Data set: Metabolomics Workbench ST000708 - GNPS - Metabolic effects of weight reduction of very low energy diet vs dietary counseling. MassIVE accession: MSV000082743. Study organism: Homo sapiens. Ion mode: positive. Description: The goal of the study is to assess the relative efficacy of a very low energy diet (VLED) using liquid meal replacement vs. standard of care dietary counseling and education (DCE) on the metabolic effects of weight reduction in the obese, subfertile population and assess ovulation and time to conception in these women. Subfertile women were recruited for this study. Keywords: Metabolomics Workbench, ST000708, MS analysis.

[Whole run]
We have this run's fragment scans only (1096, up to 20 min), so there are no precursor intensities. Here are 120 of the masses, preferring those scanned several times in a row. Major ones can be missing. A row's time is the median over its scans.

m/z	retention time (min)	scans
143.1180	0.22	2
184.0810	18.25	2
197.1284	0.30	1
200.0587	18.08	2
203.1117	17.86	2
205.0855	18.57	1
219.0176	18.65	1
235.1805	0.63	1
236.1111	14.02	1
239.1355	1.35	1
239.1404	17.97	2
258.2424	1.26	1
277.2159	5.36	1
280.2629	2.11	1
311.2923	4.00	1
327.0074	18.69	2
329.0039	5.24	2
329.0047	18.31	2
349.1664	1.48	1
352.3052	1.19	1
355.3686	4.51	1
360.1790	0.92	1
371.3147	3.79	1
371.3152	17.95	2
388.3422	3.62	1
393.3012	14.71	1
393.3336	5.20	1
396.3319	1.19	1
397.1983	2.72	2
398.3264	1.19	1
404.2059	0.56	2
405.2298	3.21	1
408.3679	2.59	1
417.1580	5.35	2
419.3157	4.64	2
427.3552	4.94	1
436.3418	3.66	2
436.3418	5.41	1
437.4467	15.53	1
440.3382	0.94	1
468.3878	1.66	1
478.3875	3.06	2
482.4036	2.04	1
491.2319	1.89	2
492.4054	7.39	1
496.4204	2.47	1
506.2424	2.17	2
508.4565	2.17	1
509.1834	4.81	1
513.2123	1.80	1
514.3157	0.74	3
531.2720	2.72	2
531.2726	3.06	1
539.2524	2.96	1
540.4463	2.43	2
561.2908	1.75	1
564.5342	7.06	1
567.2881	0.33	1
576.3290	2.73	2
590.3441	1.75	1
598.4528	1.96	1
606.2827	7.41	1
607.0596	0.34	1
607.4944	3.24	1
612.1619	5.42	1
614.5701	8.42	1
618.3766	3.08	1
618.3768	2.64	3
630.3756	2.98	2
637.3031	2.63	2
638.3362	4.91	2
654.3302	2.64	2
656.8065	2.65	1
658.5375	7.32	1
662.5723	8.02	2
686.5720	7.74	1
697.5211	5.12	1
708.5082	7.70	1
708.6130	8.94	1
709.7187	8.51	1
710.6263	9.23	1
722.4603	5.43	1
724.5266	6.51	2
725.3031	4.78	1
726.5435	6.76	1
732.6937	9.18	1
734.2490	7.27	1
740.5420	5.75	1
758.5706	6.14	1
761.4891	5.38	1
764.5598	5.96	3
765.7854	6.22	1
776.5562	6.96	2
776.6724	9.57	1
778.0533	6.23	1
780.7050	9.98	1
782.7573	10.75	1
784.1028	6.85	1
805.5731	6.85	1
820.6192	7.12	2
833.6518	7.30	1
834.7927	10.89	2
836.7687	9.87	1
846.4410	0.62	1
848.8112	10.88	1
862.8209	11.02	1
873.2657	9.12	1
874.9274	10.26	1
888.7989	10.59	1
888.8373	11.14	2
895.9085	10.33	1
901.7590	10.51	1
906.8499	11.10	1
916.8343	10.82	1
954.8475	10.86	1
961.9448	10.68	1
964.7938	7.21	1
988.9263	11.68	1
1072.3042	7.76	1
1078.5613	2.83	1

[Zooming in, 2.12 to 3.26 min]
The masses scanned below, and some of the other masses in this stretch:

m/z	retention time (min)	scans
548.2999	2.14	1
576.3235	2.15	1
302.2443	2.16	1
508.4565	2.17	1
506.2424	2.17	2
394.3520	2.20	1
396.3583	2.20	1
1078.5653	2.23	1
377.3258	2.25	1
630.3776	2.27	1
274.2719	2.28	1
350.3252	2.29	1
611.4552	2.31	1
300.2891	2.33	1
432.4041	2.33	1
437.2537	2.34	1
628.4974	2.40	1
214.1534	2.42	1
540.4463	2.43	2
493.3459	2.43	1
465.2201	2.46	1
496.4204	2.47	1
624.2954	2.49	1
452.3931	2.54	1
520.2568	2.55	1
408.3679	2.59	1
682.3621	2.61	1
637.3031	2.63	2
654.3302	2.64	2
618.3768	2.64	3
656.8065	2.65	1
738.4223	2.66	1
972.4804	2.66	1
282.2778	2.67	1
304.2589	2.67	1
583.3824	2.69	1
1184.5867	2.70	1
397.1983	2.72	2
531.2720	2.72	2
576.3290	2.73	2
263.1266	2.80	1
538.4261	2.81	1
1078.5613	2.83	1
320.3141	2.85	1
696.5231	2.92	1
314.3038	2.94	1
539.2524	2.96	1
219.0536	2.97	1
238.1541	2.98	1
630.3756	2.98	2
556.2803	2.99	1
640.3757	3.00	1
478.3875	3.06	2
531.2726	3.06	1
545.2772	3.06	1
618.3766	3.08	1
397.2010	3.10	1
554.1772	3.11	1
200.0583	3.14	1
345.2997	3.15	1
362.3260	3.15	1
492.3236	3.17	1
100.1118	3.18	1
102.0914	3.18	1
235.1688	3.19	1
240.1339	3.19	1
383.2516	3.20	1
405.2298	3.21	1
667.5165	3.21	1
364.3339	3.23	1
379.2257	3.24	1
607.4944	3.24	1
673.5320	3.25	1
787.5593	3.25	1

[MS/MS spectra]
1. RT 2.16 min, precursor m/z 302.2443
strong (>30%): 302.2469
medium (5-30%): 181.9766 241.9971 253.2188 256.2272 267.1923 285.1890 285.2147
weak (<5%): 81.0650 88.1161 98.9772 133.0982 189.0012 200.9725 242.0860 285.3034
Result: The ion is C18H33NNaO+. This ion alone may not settle the call.

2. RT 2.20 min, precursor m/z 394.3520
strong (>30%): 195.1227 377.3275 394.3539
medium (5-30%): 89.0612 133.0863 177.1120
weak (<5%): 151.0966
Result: Likely formula C21H44O5 ([M+NH4]+, ion C21H48NO5+). (p = 0.95). Likely class: Organooxygen compounds.
Ranked candidates for C21H44O5 [M+NH4]+: 2-[2-[2-(2-tridecoxyethoxy)ethoxy]ethoxy]ethanol, CCCCCCCCCCCCCOCCOCCOCCOCCO: 0.26; 2-[2-[2-[2-(11-methyldodecoxy)ethoxy]ethoxy]ethoxy]ethanol, CC(C)CCCCCCCCCCOCCOCCOCCOCCO: 0.03; not listed: 0.71
Peak assignments: 394.3539: C21H48NO5+ (precursor); 377.3275: C21H45O5+ (loss of NH3); 195.1227: C8H19O5+; 151.0966: C6H15O4+

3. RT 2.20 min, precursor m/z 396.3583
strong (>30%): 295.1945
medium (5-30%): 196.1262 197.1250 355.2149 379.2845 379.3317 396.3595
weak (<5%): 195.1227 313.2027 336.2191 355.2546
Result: Tentative composition C21H48NO5+. The selected precursor is its M+2 isotope peak.

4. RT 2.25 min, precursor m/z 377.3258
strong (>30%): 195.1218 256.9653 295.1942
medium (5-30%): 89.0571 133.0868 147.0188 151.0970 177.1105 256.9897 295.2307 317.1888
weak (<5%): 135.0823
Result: Comes out with scan 2, and together they fit one molecule, C21H44O5, as [M+NH4]+ there and [M+H]+ here. So this ion is probably C21H45O5+.

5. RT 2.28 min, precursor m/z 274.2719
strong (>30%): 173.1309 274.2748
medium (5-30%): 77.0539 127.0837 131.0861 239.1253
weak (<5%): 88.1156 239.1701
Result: Tentative composition C16H36NO2+. A better scan would help confirm this.

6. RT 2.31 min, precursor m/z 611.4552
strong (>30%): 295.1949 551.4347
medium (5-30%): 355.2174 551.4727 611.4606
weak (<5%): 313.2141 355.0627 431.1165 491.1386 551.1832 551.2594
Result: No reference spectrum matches. Tentative formulas, best first: C32H69O6P2+, score 0.36. Precursor loses C2H4O2 to 551.4347.

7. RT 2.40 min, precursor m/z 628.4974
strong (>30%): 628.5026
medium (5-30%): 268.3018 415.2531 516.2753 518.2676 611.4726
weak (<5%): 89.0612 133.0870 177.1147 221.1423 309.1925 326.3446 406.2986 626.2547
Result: The ion is C32H70NO10+. (p = 0.99).
Peak assignments: 628.5026: C32H70NO10+ (precursor); 611.4726: C32H67O10+ (loss of NH3); 415.2531: C18H39O10+; 309.1925: C14H29O7+; 268.3018: C18H38N+; 177.1147: C11H15NO+•; 133.0870: C6H13O3+

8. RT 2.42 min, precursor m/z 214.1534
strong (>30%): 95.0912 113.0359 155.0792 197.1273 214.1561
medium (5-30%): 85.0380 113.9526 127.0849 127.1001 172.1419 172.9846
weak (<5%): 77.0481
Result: Tentative composition C10H20N3O2+. The call may need more than this one scan.

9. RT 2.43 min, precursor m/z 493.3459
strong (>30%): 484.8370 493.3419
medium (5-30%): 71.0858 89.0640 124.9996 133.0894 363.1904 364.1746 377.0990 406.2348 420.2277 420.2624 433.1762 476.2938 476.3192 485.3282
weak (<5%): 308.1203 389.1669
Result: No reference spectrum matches. No formula scored well. Precursor loses NH3 to 476.3192. Low-mass fragments fit 71.0858 C5H11+.

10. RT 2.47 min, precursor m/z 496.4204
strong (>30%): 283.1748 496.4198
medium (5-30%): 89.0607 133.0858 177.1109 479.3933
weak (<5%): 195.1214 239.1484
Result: Likely formula C26H54O7 ([M+NH4]+, ion C26H58NO7+). (p = 0.99). Likely class: Organooxygen compounds.
Peak assignments: 496.4198: C26H58NO7+ (precursor); 479.3933: C26H55O7+ (loss of NH3); 283.1748: C12H27O7+

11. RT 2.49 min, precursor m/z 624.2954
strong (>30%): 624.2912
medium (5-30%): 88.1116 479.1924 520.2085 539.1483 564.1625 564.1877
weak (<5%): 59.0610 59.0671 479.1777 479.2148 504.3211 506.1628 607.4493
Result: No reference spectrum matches. No formula scored well. Low-mass fragments fit 88.1116 C5H14N+, 59.0610 C2H7N2+.

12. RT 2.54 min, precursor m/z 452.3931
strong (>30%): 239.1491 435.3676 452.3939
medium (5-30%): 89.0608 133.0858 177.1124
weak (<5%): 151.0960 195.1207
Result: Likely formula C24H50O6 ([M+NH4]+, ion C24H54NO6+). (p = 0.98). Likely class: Organooxygen compounds.
Ranked candidates for C24H50O6 [M+NH4]+: CCCCCCCCCCCCCCOCCOCCOCCOCCOCCO: 0.43; CCCCCCCCCCCCC(C)OCCOCCOCCOCCOCCO (in silico): 0.05; not listed: 0.52
Peak assignments: 452.3939: C24H54NO6+ (precursor); 435.3676: C24H51O6+ (loss of NH3); 239.1491: C10H23O6+

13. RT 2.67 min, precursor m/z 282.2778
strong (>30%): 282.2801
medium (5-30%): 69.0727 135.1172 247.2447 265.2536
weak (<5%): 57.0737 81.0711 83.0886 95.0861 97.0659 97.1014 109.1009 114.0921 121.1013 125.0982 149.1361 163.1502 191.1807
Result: A weak lead: FA 18:1 amide, C18H35NO, [M+H]+. (p = 0.61).
Peak assignments: 282.2801: C18H36NO+ (precursor); 265.2536: C18H33O+ (loss of NH3); 135.1172: C10H15+; 121.1013: C9H13+; 114.0921: C6H12NO+; 109.1009: C8H13+; 97.1014: C7H13+; 97.0659: C6H9O+; 95.0861: C7H11+; 81.0711: C6H9+

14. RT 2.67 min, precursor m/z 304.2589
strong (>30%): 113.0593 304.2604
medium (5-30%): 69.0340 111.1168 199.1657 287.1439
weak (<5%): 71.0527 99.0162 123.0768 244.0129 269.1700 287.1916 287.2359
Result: Appears at about the same time as scan 13, and together they fit one molecule, C18H35NO, as [M+H]+ there and [M+Na]+ here. That would make the ion C18H35NNaO+.

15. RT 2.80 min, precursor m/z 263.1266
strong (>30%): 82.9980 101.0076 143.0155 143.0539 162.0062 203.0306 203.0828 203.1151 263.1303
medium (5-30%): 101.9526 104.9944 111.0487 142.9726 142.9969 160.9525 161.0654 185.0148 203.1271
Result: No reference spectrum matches. No formula scored well.

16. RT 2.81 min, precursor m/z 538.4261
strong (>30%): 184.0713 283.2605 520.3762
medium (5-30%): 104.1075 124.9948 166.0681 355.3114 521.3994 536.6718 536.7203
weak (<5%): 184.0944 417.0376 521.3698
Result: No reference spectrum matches. No formula scored well. Precursor loses NH3 to 521.3994. Low-mass fragments fit 104.1075 C5H14NO+. Commonly read as 104.1075 (choline), though other structures fit.

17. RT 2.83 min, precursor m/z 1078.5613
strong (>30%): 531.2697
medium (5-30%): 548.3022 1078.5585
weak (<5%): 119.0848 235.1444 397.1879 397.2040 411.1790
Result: Tentative composition C66H80NO12+. This ion alone may not settle the call. Some main peaks are unassigned, so the spectrum may be mixed.

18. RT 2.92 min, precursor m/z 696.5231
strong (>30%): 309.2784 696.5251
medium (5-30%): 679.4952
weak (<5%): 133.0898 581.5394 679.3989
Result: Tentatively CCCCCCCCC=CCCCCCCCC(=O)OCCOCCOCCOCCOCCOCCOCCOCCOCCO or a related isomer (C36H70O11, [M+NH4]+). (p = 0.63).
Peak assignments: 696.5251: C36H74NO11+ (precursor); 679.4952: C36H71O11+ (loss of NH3); 309.2784: C20H37O2+

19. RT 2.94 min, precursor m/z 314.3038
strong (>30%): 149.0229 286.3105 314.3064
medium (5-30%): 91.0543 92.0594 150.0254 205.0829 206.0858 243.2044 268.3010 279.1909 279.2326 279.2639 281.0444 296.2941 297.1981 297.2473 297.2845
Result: Likely formula C19H39NO2 ([M+H]+, ion C19H40NO2+).

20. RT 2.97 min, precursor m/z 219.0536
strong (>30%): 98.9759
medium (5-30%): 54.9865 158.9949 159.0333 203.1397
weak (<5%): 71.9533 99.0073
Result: Likely metal adduct ion. (p = 0.60)

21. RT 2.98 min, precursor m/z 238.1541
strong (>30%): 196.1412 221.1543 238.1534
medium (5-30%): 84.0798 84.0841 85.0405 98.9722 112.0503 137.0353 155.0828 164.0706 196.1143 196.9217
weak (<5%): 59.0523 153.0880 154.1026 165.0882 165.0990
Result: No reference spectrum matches. No formula scored well. Low-mass fragments fit 85.0405 C3H5N2O+, 84.0798 C5H10N+. Commonly read as 84.0798 (lysine or pipecolate immonium), though other structures fit.

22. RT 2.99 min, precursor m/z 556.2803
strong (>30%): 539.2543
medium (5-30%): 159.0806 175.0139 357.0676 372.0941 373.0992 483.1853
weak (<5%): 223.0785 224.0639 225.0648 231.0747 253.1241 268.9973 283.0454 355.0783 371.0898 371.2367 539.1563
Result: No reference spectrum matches. No formula scored well. Precursor loses NH3 to 539.2543.

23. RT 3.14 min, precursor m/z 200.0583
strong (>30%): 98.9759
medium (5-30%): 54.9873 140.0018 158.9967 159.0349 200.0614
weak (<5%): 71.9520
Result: Probably not a sample metabolite as such: calcium adduct ion, CaC7H14NO3+. (p = 0.58)

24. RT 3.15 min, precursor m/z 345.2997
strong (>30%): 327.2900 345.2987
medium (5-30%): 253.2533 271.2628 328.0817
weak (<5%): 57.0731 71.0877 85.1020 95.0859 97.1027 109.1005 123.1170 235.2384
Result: The ion is C20H41O4+. (p = 1.00).
Peak assignments: 345.2987: C20H41O4+ (precursor); 327.2900: C20H39O3+ (loss of H2O); 271.2628: C17H35O2+ (loss of C3H6O2); 253.2533: C17H33O+ (loss of C3H8O3); 95.0859: C7H11+

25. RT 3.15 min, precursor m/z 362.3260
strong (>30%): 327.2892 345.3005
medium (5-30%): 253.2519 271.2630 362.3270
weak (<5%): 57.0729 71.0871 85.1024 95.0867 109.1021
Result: Likely the lipid MG 17:0 (C20H40O4, [M+NH4]+). (p = 0.83).
Peak assignments: 362.3270: C20H44NO4+ (precursor); 345.3005: C20H41O4+ (loss of NH3); 327.2892: C20H39O3+ (loss of H2O + NH3); 271.2630: C17H35O2+ (loss of C3H9NO2); 253.2519: C17H33O+

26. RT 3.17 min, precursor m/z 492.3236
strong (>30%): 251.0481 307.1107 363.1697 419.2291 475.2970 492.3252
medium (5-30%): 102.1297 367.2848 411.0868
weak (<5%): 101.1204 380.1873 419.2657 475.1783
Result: Tentative composition C28H47NO4P+. The call may need more than this one scan. (p = 0.55).
Ranked candidates for C28H43O4P [M+NH4]+: bis(2,4-ditert-butylphenyl) hydrogen phosphate, CC(C)(C)c1ccc(OP(=O)(O)Oc2ccc(C(C)(C)C)cc2C(C)(C)C)c(C(C)(C)C)c1: 0.15; bis(2,6-ditert-butylphenyl) hydrogen phosphate, CC(C)(C)c1cccc(C(C)(C)C)c1OP(=O)(O)Oc1c(C(C)(C)C)cccc1C(C)(C)C: 0.04; not listed: 0.81
Peak assignments: 492.3252: C28H47NO4P+ (precursor); 475.2970: C28H44O4P+ (loss of NH3); 307.1107: C16H20O4P+

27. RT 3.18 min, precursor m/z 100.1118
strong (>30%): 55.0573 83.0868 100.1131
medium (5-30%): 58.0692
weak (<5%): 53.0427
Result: The ion is C6H14N+.

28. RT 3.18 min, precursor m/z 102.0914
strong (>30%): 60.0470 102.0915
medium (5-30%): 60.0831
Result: Tentative composition C5H12NO+.

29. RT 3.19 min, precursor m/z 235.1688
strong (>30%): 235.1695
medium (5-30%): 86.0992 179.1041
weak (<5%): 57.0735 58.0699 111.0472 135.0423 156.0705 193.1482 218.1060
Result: Tentative composition C15H23O2+. The call may need more than this one scan.

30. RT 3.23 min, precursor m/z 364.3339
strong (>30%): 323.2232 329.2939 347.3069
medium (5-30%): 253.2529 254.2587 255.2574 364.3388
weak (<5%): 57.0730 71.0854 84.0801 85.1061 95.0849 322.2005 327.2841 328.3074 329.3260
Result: Tentative composition C22H42N3O+. This ion alone may not settle the call. (p = 0.57).
Peak assignments: 347.3069: C22H39N2O+ (loss of NH3); 329.2939: C22H37N2+ (loss of H2O + NH3); 254.2587: C15H32N3+; 253.2529: C17H33O+

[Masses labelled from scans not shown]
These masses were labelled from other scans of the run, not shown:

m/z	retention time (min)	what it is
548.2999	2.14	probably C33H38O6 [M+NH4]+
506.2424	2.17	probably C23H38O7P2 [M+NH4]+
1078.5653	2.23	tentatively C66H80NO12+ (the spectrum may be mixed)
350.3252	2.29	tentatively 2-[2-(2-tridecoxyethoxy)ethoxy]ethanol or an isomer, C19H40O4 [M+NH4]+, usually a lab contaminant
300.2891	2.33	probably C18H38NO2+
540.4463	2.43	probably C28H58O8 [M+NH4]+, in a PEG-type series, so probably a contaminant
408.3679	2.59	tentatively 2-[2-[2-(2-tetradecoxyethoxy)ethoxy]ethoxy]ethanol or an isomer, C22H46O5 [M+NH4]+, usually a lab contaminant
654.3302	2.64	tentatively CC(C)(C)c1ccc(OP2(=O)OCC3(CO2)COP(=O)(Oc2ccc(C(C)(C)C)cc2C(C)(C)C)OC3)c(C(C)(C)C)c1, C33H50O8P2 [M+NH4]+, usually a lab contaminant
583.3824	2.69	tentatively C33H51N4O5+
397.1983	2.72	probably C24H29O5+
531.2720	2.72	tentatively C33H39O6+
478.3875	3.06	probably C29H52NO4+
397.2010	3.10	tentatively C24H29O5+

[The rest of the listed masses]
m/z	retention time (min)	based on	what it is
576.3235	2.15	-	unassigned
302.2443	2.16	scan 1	probably C18H33NNaO+
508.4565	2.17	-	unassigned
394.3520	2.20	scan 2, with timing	probably [M+NH4]+ of the molecule that gives 377.3258 (C21H44O5)
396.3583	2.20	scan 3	perhaps an isotope peak of C21H48NO5+
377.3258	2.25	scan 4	probably C21H44O5 [M+H]+
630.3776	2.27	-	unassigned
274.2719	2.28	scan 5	tentatively C16H36NO2+
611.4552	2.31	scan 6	unassigned
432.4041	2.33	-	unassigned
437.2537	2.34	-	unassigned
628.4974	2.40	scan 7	C32H70NO10+
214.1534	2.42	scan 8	tentatively C10H20N3O2+
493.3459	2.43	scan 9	unassigned
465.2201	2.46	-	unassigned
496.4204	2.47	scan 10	probably C26H54O7 [M+NH4]+, in a PEG-type series, so probably a contaminant
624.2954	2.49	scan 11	unassigned
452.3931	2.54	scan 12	probably C24H50O6 [M+NH4]+, in a PEG-type series, so probably a contaminant
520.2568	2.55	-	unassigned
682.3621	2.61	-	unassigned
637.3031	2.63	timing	probably [M+H]+ of the molecule that gives 654.3302 (C33H50O8P2), usually a lab contaminant
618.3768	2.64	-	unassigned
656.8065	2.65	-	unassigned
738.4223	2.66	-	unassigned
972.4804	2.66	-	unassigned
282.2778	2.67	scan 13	tentatively FA 18:1 amide, C18H35NO [M+H]+, usually a lab contaminant
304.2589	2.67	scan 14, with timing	probably [M+Na]+ of the molecule that gives 282.2778 (tentatively FA 18:1 amide), usually a lab contaminant
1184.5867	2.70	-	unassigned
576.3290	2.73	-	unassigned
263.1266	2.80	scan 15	unassigned
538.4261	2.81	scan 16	unassigned
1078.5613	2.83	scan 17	tentatively C66H80NO12+ (the spectrum may be mixed)
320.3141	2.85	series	probably an ethoxylated polymer, in a series with steps of C2H4O
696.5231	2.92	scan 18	tentatively CCCCCCCCC=CCCCCCCCC(=O)OCCOCCOCCOCCOCCOCCOCCOCCOCCO or an isomer, C36H70O11 [M+NH4]+, usually a lab contaminant
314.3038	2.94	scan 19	probably C19H39NO2 [M+H]+
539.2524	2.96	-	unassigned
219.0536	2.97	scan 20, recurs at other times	probably a metal adduct ion (perhaps background, or a peak's tail)
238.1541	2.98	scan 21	unassigned
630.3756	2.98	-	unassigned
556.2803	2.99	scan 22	unassigned
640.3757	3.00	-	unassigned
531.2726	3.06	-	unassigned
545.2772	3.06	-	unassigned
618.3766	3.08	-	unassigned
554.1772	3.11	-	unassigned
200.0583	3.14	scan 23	probably a calcium adduct ion
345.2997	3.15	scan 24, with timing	probably [M+H]+ of the molecule that gives 362.3260 (likely MG 17:0)
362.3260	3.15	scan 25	likely MG 17:0, C20H40O4 [M+NH4]+
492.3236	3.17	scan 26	tentatively C28H47NO4P+
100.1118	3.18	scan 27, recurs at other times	probably C6H14N+ (perhaps background, or a peak's tail)
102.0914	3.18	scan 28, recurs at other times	tentatively C5H12NO+ (perhaps background, or a peak's tail)
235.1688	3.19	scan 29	tentatively C15H23O2+
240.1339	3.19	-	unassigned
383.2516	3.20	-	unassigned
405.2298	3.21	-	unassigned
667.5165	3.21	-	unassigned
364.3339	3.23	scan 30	tentatively C22H42N3O+
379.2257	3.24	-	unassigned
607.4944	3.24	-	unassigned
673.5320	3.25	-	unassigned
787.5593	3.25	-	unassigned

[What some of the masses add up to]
- At 2.25 min, 2 masses probably come from one molecule, C21H44O5: 377.3258 [M+H]+ and 394.3520 [M+NH4]+.
- At 2.64 min, 2 masses probably come from one molecule, tentatively CC(C)(C)c1ccc(OP2(=O)OCC3(CO2)COP(=O)(Oc2ccc(C(C)(C)C)cc2C(C)(C)C)OC3)c(C(C)(C)C)c1 (C33H50O8P2), usually a lab contaminant: 654.3302 [M+NH4]+ and 637.3031 [M+H]+.
- At 2.67 min, 2 masses probably come from one molecule, tentatively FA 18:1 amide (C18H35NO), usually a lab contaminant: 282.2778 [M+H]+ and 304.2589 [M+Na]+.
- At 3.15 min, 2 masses probably come from one molecule, likely MG 17:0 (C20H40O4): 362.3260 [M+NH4]+ and 345.2997 [M+H]+.